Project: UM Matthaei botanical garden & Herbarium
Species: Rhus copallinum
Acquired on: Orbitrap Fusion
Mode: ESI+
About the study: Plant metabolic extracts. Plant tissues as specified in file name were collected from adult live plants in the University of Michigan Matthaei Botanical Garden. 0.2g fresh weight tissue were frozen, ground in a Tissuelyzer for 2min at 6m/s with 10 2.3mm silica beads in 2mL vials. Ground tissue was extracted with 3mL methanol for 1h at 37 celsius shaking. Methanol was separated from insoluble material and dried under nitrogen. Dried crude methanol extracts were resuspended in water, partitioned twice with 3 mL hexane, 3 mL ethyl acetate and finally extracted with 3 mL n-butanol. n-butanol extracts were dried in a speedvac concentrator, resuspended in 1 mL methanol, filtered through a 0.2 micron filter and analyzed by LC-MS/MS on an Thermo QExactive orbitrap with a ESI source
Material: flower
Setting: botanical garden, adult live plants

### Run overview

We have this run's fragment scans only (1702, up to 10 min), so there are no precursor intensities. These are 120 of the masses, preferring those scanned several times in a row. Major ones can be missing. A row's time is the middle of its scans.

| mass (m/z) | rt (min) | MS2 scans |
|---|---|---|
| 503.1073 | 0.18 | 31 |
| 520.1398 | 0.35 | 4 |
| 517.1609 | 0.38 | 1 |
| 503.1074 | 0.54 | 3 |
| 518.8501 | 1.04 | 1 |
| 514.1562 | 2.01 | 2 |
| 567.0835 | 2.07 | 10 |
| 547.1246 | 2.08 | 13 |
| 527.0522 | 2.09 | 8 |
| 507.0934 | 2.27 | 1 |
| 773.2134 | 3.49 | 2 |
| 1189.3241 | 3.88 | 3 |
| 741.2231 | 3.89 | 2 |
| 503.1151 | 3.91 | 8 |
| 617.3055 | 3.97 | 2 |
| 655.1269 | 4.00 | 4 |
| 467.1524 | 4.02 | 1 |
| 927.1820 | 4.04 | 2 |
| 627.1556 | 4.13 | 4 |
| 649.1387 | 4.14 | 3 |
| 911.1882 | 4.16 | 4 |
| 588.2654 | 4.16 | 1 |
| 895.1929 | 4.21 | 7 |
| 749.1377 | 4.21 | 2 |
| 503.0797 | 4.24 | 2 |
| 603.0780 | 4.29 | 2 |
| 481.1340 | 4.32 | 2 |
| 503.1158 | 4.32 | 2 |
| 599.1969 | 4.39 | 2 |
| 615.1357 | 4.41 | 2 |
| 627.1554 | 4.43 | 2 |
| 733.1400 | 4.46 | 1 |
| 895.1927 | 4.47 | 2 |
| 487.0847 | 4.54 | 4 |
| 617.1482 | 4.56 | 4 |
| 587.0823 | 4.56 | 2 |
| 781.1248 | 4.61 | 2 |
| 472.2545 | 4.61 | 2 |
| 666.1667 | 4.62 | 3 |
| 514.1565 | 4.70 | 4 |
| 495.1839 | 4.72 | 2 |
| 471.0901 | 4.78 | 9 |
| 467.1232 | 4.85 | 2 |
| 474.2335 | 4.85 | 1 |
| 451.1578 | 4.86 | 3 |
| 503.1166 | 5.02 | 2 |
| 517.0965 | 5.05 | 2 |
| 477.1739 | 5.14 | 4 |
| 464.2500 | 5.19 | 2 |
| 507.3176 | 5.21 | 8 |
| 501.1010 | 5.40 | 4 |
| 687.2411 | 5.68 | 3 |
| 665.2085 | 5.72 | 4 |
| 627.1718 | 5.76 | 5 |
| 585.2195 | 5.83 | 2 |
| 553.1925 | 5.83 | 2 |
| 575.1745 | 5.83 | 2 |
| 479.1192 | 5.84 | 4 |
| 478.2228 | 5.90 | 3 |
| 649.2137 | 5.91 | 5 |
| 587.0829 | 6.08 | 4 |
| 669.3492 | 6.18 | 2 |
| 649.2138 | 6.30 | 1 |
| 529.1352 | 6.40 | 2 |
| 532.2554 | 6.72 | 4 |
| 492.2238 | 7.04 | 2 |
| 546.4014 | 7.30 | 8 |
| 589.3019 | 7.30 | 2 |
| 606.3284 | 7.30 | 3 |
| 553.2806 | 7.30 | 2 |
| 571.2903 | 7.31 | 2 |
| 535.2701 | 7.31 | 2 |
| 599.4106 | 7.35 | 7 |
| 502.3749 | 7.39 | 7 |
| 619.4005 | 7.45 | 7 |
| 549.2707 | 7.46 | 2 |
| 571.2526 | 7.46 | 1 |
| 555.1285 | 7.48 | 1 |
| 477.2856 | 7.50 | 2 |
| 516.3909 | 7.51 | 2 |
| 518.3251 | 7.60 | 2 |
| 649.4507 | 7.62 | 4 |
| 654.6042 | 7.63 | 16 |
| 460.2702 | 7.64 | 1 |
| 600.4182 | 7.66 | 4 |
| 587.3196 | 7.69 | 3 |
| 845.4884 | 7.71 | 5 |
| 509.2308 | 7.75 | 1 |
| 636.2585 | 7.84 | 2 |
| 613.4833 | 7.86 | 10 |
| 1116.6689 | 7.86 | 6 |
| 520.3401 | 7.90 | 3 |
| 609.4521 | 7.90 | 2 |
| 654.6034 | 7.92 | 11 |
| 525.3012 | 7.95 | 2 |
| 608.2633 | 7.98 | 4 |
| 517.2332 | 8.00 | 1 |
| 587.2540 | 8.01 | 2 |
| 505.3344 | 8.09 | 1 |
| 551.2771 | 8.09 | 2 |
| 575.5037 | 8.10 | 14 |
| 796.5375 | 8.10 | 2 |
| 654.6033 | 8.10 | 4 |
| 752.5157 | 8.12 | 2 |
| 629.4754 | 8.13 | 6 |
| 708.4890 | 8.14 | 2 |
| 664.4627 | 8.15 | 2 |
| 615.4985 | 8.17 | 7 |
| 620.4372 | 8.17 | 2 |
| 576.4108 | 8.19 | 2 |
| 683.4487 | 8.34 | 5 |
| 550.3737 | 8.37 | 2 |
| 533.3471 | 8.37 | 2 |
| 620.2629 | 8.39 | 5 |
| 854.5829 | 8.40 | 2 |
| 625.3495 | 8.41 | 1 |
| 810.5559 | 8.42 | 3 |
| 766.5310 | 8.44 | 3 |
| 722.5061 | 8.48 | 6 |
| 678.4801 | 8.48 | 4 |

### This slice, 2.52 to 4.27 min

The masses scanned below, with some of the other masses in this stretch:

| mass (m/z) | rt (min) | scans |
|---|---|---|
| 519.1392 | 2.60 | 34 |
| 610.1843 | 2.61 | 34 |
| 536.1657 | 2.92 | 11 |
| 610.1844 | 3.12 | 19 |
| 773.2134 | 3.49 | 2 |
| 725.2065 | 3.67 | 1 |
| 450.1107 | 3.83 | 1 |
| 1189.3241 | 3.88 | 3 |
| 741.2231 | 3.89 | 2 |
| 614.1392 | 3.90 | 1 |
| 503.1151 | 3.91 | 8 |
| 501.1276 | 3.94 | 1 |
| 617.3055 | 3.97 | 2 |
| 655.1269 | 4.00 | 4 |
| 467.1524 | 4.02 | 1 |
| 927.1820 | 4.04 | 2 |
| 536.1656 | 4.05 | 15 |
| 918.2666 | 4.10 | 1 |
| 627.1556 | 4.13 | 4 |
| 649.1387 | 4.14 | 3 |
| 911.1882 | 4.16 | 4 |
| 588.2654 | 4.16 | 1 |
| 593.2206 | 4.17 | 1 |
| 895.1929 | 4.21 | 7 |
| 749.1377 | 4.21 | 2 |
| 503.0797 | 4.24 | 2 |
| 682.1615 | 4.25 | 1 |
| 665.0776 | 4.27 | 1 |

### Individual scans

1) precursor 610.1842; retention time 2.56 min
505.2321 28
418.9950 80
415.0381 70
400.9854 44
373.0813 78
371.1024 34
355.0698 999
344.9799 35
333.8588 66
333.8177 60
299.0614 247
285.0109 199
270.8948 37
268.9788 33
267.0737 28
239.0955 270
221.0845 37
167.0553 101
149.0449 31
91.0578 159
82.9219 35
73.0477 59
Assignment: Reads as siloxane background ion.

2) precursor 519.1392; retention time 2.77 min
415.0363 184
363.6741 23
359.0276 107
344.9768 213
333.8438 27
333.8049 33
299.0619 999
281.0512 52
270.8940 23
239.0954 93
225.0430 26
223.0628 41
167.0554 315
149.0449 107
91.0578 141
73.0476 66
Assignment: Reads as siloxane background ion.

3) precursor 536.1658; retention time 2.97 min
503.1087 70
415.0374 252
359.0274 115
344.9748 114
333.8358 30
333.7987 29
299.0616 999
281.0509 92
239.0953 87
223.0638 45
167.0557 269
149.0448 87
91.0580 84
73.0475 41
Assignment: Reads as siloxane background ion.

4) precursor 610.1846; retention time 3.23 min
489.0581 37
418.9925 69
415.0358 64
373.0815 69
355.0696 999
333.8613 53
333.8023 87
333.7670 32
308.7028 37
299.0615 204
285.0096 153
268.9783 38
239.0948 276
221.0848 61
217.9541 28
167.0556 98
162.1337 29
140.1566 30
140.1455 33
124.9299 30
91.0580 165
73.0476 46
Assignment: Reads as siloxane background ion.

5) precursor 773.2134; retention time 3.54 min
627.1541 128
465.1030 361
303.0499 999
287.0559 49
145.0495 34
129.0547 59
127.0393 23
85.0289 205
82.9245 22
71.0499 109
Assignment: C33H41O21+; most likely C33H40O21 as [M+H]+. No structure assigned. Likely class: Flavonoids.
Ranked candidates for C33H40O21 [M+H]+: CC1OC(OC2C(Oc3c(-c4ccc(O)c(O)c4)oc4cc(OC5OC(CO)C(O)C(O)C5O)cc(O)c4c3=O)OC(CO)C(O)C2O)C(O)C(O)C1O (8%); CC1OC(OCC2OC(Oc3c(-c4ccc(O)cc4)oc4cc(O)c(OC5OC(CO)C(O)C(O)C5O)c(O)c4c3=O)C(O)C(O)C2O)C(O)C(O)C1O (4%); CC1OC(OCC2OC(Oc3cc(O)c4c(=O)c(OC5OC(CO)C(O)C(O)C5O)c(-c5ccc(O)c(O)c5)oc4c3)C(O)C(O)C2O)C(O)C(O)C1O (3%); other (85%)
Annotated peaks: 71.0499 = C4H7O+; 85.0289 = C4H5O2+; 129.0547 = C6H9O3+; 287.0559 = C15H11O6+; 303.0499 = C15H11O7+; 465.1030 = C21H21O12+; 627.1541 = C27H31O17+

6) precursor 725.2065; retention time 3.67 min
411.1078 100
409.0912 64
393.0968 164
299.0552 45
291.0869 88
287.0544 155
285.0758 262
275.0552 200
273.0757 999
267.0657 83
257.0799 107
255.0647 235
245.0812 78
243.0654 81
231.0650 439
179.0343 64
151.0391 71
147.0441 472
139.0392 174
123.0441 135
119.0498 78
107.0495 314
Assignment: C36H37O16+; most likely C36H36O16 as [M+H]+. No structure assigned. Likely class: Flavonoids.
Ranked candidates for C36H36O16 [M+H]+: OCC1OC(OC2Cc3c(O)cc(O)c(C4c5c(O)cc(O)cc5OC(c5ccc(O)cc5)C4O)c3OC2c2ccc(O)c(O)c2)C(O)C(O)C1O (9%); OCC1OC(OC2C(c3ccc(O)cc3)Oc3cc(O)cc(O)c3C2c2c(O)cc(O)c3c2OC(c2ccc(O)c(O)c2)C(O)C3)C(O)C(O)C1O (4%); other (87%)
Annotated peaks: 107.0495 = C7H7O+; 119.0498 = C8H7O+; 123.0441 = C7H7O2+; 139.0392 = C7H7O3+; 147.0441 = C9H7O2+; 151.0391 = C8H7O3+; 179.0343 = C9H7O4+; 231.0650 = C13H11O4+; 243.0654 = C14H11O4+; 245.0812 = C14H13O4+; 255.0647 = C15H11O4+; 257.0799 = C15H13O4+; 267.0657 = C16H11O4+; 273.0757 = C15H13O5+; 275.0552 = C14H11O6+; 285.0758 = C16H13O5+; 287.0544 = C15H11O6+; 291.0869 = C15H15O6+; 299.0552 = C16H11O6+; 393.0968 = C22H17O7+; 409.0912 = C22H17O8+; 411.1078 = C22H19O8+

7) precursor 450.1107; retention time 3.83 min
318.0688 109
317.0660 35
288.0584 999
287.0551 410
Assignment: Losses from the precursor: C5H8O4 to 318.0688, C6H10O5 to 288.0584. No confident formula. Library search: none.

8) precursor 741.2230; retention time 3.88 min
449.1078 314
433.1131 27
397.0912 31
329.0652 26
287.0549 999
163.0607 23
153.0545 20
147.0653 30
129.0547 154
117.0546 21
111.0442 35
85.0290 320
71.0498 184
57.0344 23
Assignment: C33H41O19+; most likely C33H40O19 as [M+H]+. No structure assigned. Likely class: Flavonoids.
Ranked candidates for C33H40O19 [M+H]+: Kaempferol-3-Glucoside-2''-Rhamnoside-7-Rhamnoside, CC1OC(Oc2cc(O)c3c(=O)c(OC4OC(CO)C(O)C(O)C4OC4OC(C)C(O)C(O)C4O)c(-c4ccc(O)cc4)oc3c2)C(O)C(O)C1O (16%); CC1OC(Oc2cc(O)c3c(=O)c(OC4OC(C)C(O)C(O)C4OC4OC(CO)C(O)C(O)C4O)c(-c4ccc(O)cc4)oc3c2)C(O)C(O)C1O (10%); CC1OC(Oc2c(-c3ccc(O)cc3)oc3cc(OC4OC(CO)C(O)C(O)C4OC4OC(C)C(O)C(O)C4O)cc(O)c3c2=O)C(O)C(O)C1O (9%); CC1OC(Oc2cc(O)c3c(=O)c(OC4OC(C)C(OC5OC(CO)C(O)C(O)C5O)C(O)C4O)c(-c4ccc(O)cc4)oc3c2)C(O)C(O)C1O (8%); other (57%)
Annotated peaks: 71.0498 = C4H7O+; 85.0290 = C4H5O2+; 129.0547 = C6H9O3+; 287.0549 = C15H11O6+; 449.1078 = C21H21O11+

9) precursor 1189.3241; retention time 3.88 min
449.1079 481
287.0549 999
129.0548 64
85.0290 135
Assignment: Composition C54H61O30+; not identified further. Likely class: Flavonoids.
Ranked candidates for C27H30O15 [2M+H]+: kaempferol-3-O-rutinoside, CC1OC(OCC2OC(Oc3c(-c4ccc(O)cc4)oc4cc(O)cc(O)c4c3=O)C(O)C(O)C2O)C(O)C(O)C1O (18%); Kaempferol-7-O-neohesperidoside, CC1OC(OC2C(Oc3c(-c4ccc(O)cc4)oc4cc(O)cc(O)c4c3=O)OC(CO)C(O)C2O)C(O)C(O)C1O (5%); kaempferol 3-O-rhamnoside-7-O-glucoside, CC1OC(Oc2c(-c3ccc(O)cc3)oc3cc(OC4OC(CO)C(O)C(O)C4O)cc(O)c3c2=O)C(O)C(O)C1O (4%); Kaempferol 7-O-rutinoside, CC1OC(OCC2OC(Oc3cc(O)c4c(=O)c(O)c(-c5ccc(O)cc5)oc4c3)C(O)C(O)C2O)C(O)C(O)C1O (4%); Kaempferol-3-O-glucoside-3''-rhamnoside, CC1OC(OC2C(O)C(CO)OC(Oc3c(-c4ccc(O)cc4)oc4cc(O)cc(O)c4c3=O)C2O)C(O)C(O)C1O (3%); other (66%)
Annotated peaks: 85.0290 = C4H5O2+; 129.0548 = C6H9O3+; 287.0549 = C15H11O6+; 449.1079 = C21H21O11+

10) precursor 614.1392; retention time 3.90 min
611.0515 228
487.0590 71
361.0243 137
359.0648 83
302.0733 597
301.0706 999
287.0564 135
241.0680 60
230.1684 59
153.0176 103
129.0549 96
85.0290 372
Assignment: Low-mass fragments fit 129.0549 C6H9O3+, 85.0290 C4H5O2+. No confident formula. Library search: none.

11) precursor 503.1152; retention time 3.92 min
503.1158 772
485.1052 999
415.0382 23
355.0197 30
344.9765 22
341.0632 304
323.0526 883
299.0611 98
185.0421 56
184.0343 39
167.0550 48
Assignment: C22H24NaO12+; most likely C22H24O12 as [M+Na]+. No structure assigned.
Annotated peaks: 167.0550 = C5H11O6+; 185.0421 = C6H10NaO5+; 299.0611 = C9H15O11+; 323.0526 = C16H12NaO6+; 341.0632 = C16H14NaO7+; 485.1052 = C22H22NaO11+ loss of H2O; 503.1158 = C22H24NaO12+ (precursor)

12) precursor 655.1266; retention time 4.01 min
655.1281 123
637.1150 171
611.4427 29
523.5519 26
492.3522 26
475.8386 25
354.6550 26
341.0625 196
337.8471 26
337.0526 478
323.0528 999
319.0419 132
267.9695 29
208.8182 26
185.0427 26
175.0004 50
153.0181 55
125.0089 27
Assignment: C29H28NaO16+; most likely C29H28O16 as [M+Na]+. No structure assigned.
Annotated peaks: 153.0181 = C7H5O4+; 175.0004 = C7H4NaO4+; 319.0419 = C13H12NaO8+; 323.0528 = C16H12NaO6+; 337.0526 = C13H14NaO9+; 341.0625 = C16H14NaO7+; 637.1150 = C29H26NaO15+ loss of H2O; 655.1281 = C29H28NaO16+ (precursor)

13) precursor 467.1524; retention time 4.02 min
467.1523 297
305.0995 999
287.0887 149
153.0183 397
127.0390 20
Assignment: C20H28NaO11+; most likely C20H28O11 as [M+Na]+. No structure assigned.
Annotated peaks: 153.0183 = C7H5O4+; 287.0887 = C14H16NaO5+; 305.0995 = C14H18NaO6+; 467.1523 = C20H28NaO11+ (precursor)

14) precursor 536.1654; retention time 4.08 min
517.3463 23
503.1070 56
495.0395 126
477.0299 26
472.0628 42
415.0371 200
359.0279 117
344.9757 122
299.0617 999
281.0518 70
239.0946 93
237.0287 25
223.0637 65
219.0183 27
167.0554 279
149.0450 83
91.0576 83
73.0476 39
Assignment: Reads as siloxane background ion.

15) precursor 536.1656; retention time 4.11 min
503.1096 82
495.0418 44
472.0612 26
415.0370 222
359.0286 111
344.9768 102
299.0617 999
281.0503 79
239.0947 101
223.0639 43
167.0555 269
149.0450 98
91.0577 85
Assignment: Reads as siloxane background ion.

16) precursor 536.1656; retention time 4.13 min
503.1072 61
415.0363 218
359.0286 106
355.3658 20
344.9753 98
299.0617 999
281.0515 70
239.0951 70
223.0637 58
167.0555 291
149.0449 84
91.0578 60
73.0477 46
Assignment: Reads as siloxane background ion.

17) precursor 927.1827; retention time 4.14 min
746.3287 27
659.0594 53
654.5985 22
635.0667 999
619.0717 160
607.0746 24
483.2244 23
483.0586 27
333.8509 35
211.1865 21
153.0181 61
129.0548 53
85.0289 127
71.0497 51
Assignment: C42H39O24+; most likely C42H38O24 as [M+H]+. No structure assigned.
Ranked candidates for C42H38O24 [M+H]+: CC1OC(Oc2c(-c3cc(O)c(O)c(O)c3-c3c(-c4oc5cc(O)cc(O)c5c(=O)c4OC4OC(C)C(O)C(O)C4O)cc(O)c(O)c3O)oc3cc(O)cc(O)c3c2=O)C(O)C(O)C1O (18%); other (82%)
Annotated peaks: 71.0497 = C4H7O+; 85.0289 = C4H5O2+; 129.0548 = C6H9O3+; 153.0181 = C7H5O4+; 619.0717 = C30H19O15+; 635.0667 = C30H19O16+; 659.0594 = C21H23O24+

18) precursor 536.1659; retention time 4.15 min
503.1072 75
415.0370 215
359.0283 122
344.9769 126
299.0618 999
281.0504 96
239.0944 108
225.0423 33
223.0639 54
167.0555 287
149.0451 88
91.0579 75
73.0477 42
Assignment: Reads as siloxane background ion.

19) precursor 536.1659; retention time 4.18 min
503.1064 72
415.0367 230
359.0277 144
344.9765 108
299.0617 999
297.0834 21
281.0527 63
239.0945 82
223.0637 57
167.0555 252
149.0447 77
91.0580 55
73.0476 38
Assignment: Reads as siloxane background ion.

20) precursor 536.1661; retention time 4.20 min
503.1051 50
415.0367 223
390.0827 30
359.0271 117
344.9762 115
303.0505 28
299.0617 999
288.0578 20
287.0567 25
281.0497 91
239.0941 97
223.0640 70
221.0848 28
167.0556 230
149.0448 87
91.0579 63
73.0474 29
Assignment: Reads as siloxane background ion.

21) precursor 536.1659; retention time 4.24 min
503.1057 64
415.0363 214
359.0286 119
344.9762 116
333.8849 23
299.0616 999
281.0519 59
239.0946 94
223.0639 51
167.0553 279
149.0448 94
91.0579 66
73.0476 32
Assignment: Reads as siloxane background ion.

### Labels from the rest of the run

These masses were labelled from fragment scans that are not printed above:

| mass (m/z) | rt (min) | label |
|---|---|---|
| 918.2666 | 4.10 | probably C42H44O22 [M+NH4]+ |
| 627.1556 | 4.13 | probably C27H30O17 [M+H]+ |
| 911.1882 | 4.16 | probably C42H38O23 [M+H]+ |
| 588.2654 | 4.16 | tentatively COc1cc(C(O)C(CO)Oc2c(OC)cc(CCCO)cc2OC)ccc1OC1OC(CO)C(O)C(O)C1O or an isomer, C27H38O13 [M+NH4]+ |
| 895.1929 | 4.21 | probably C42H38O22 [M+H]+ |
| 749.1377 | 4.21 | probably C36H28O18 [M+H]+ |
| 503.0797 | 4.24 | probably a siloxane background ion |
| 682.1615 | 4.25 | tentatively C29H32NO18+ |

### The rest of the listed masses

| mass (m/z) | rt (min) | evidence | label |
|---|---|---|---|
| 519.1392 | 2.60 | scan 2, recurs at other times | probably a siloxane background ion (perhaps background, or a peak's tail) |
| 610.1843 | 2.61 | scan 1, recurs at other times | probably a siloxane background ion (perhaps background, or a peak's tail) |
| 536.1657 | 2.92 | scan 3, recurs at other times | probably a siloxane background ion (perhaps background, or a peak's tail) |
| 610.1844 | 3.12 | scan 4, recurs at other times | probably a siloxane background ion (perhaps background, or a peak's tail) |
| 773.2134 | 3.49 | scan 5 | probably C33H40O21 [M+H]+ |
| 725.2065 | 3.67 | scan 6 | probably C36H36O16 [M+H]+ |
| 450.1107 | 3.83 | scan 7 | no label |
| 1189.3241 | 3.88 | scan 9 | C54H61O30+ |
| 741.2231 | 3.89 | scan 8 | probably C33H40O19 [M+H]+ |
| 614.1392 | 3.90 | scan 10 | no label |
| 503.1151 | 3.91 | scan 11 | probably C22H24O12 [M+Na]+ |
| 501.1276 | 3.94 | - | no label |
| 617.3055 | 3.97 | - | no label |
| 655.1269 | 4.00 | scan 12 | probably C29H28O16 [M+Na]+ |
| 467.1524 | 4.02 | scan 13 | probably C20H28O11 [M+Na]+ |
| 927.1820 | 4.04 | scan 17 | probably C42H38O24 [M+H]+ |
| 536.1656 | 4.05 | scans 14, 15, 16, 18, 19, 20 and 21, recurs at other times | probably a siloxane background ion (perhaps background, or a peak's tail) |
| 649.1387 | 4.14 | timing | probably [M+Na]+ of the molecule that gives 627.1556 (C27H30O17) |
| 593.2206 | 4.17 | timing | probably [M+Na]+ of the molecule that gives 588.2654 (C27H38O13) |
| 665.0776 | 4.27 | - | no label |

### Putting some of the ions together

- At 4.13 min, 2 masses probably come from one molecule, C27H30O17: 627.1556 [M+H]+ and 649.1387 [M+Na]+.
- At 4.16 min, 2 masses probably come from one molecule, tentatively COc1cc(C(O)C(CO)Oc2c(OC)cc(CCCO)cc2OC)ccc1OC1OC(CO)C(O)C(O)C1O or an isomer (C27H38O13): 588.2654 [M+NH4]+ and 593.2206 [M+Na]+.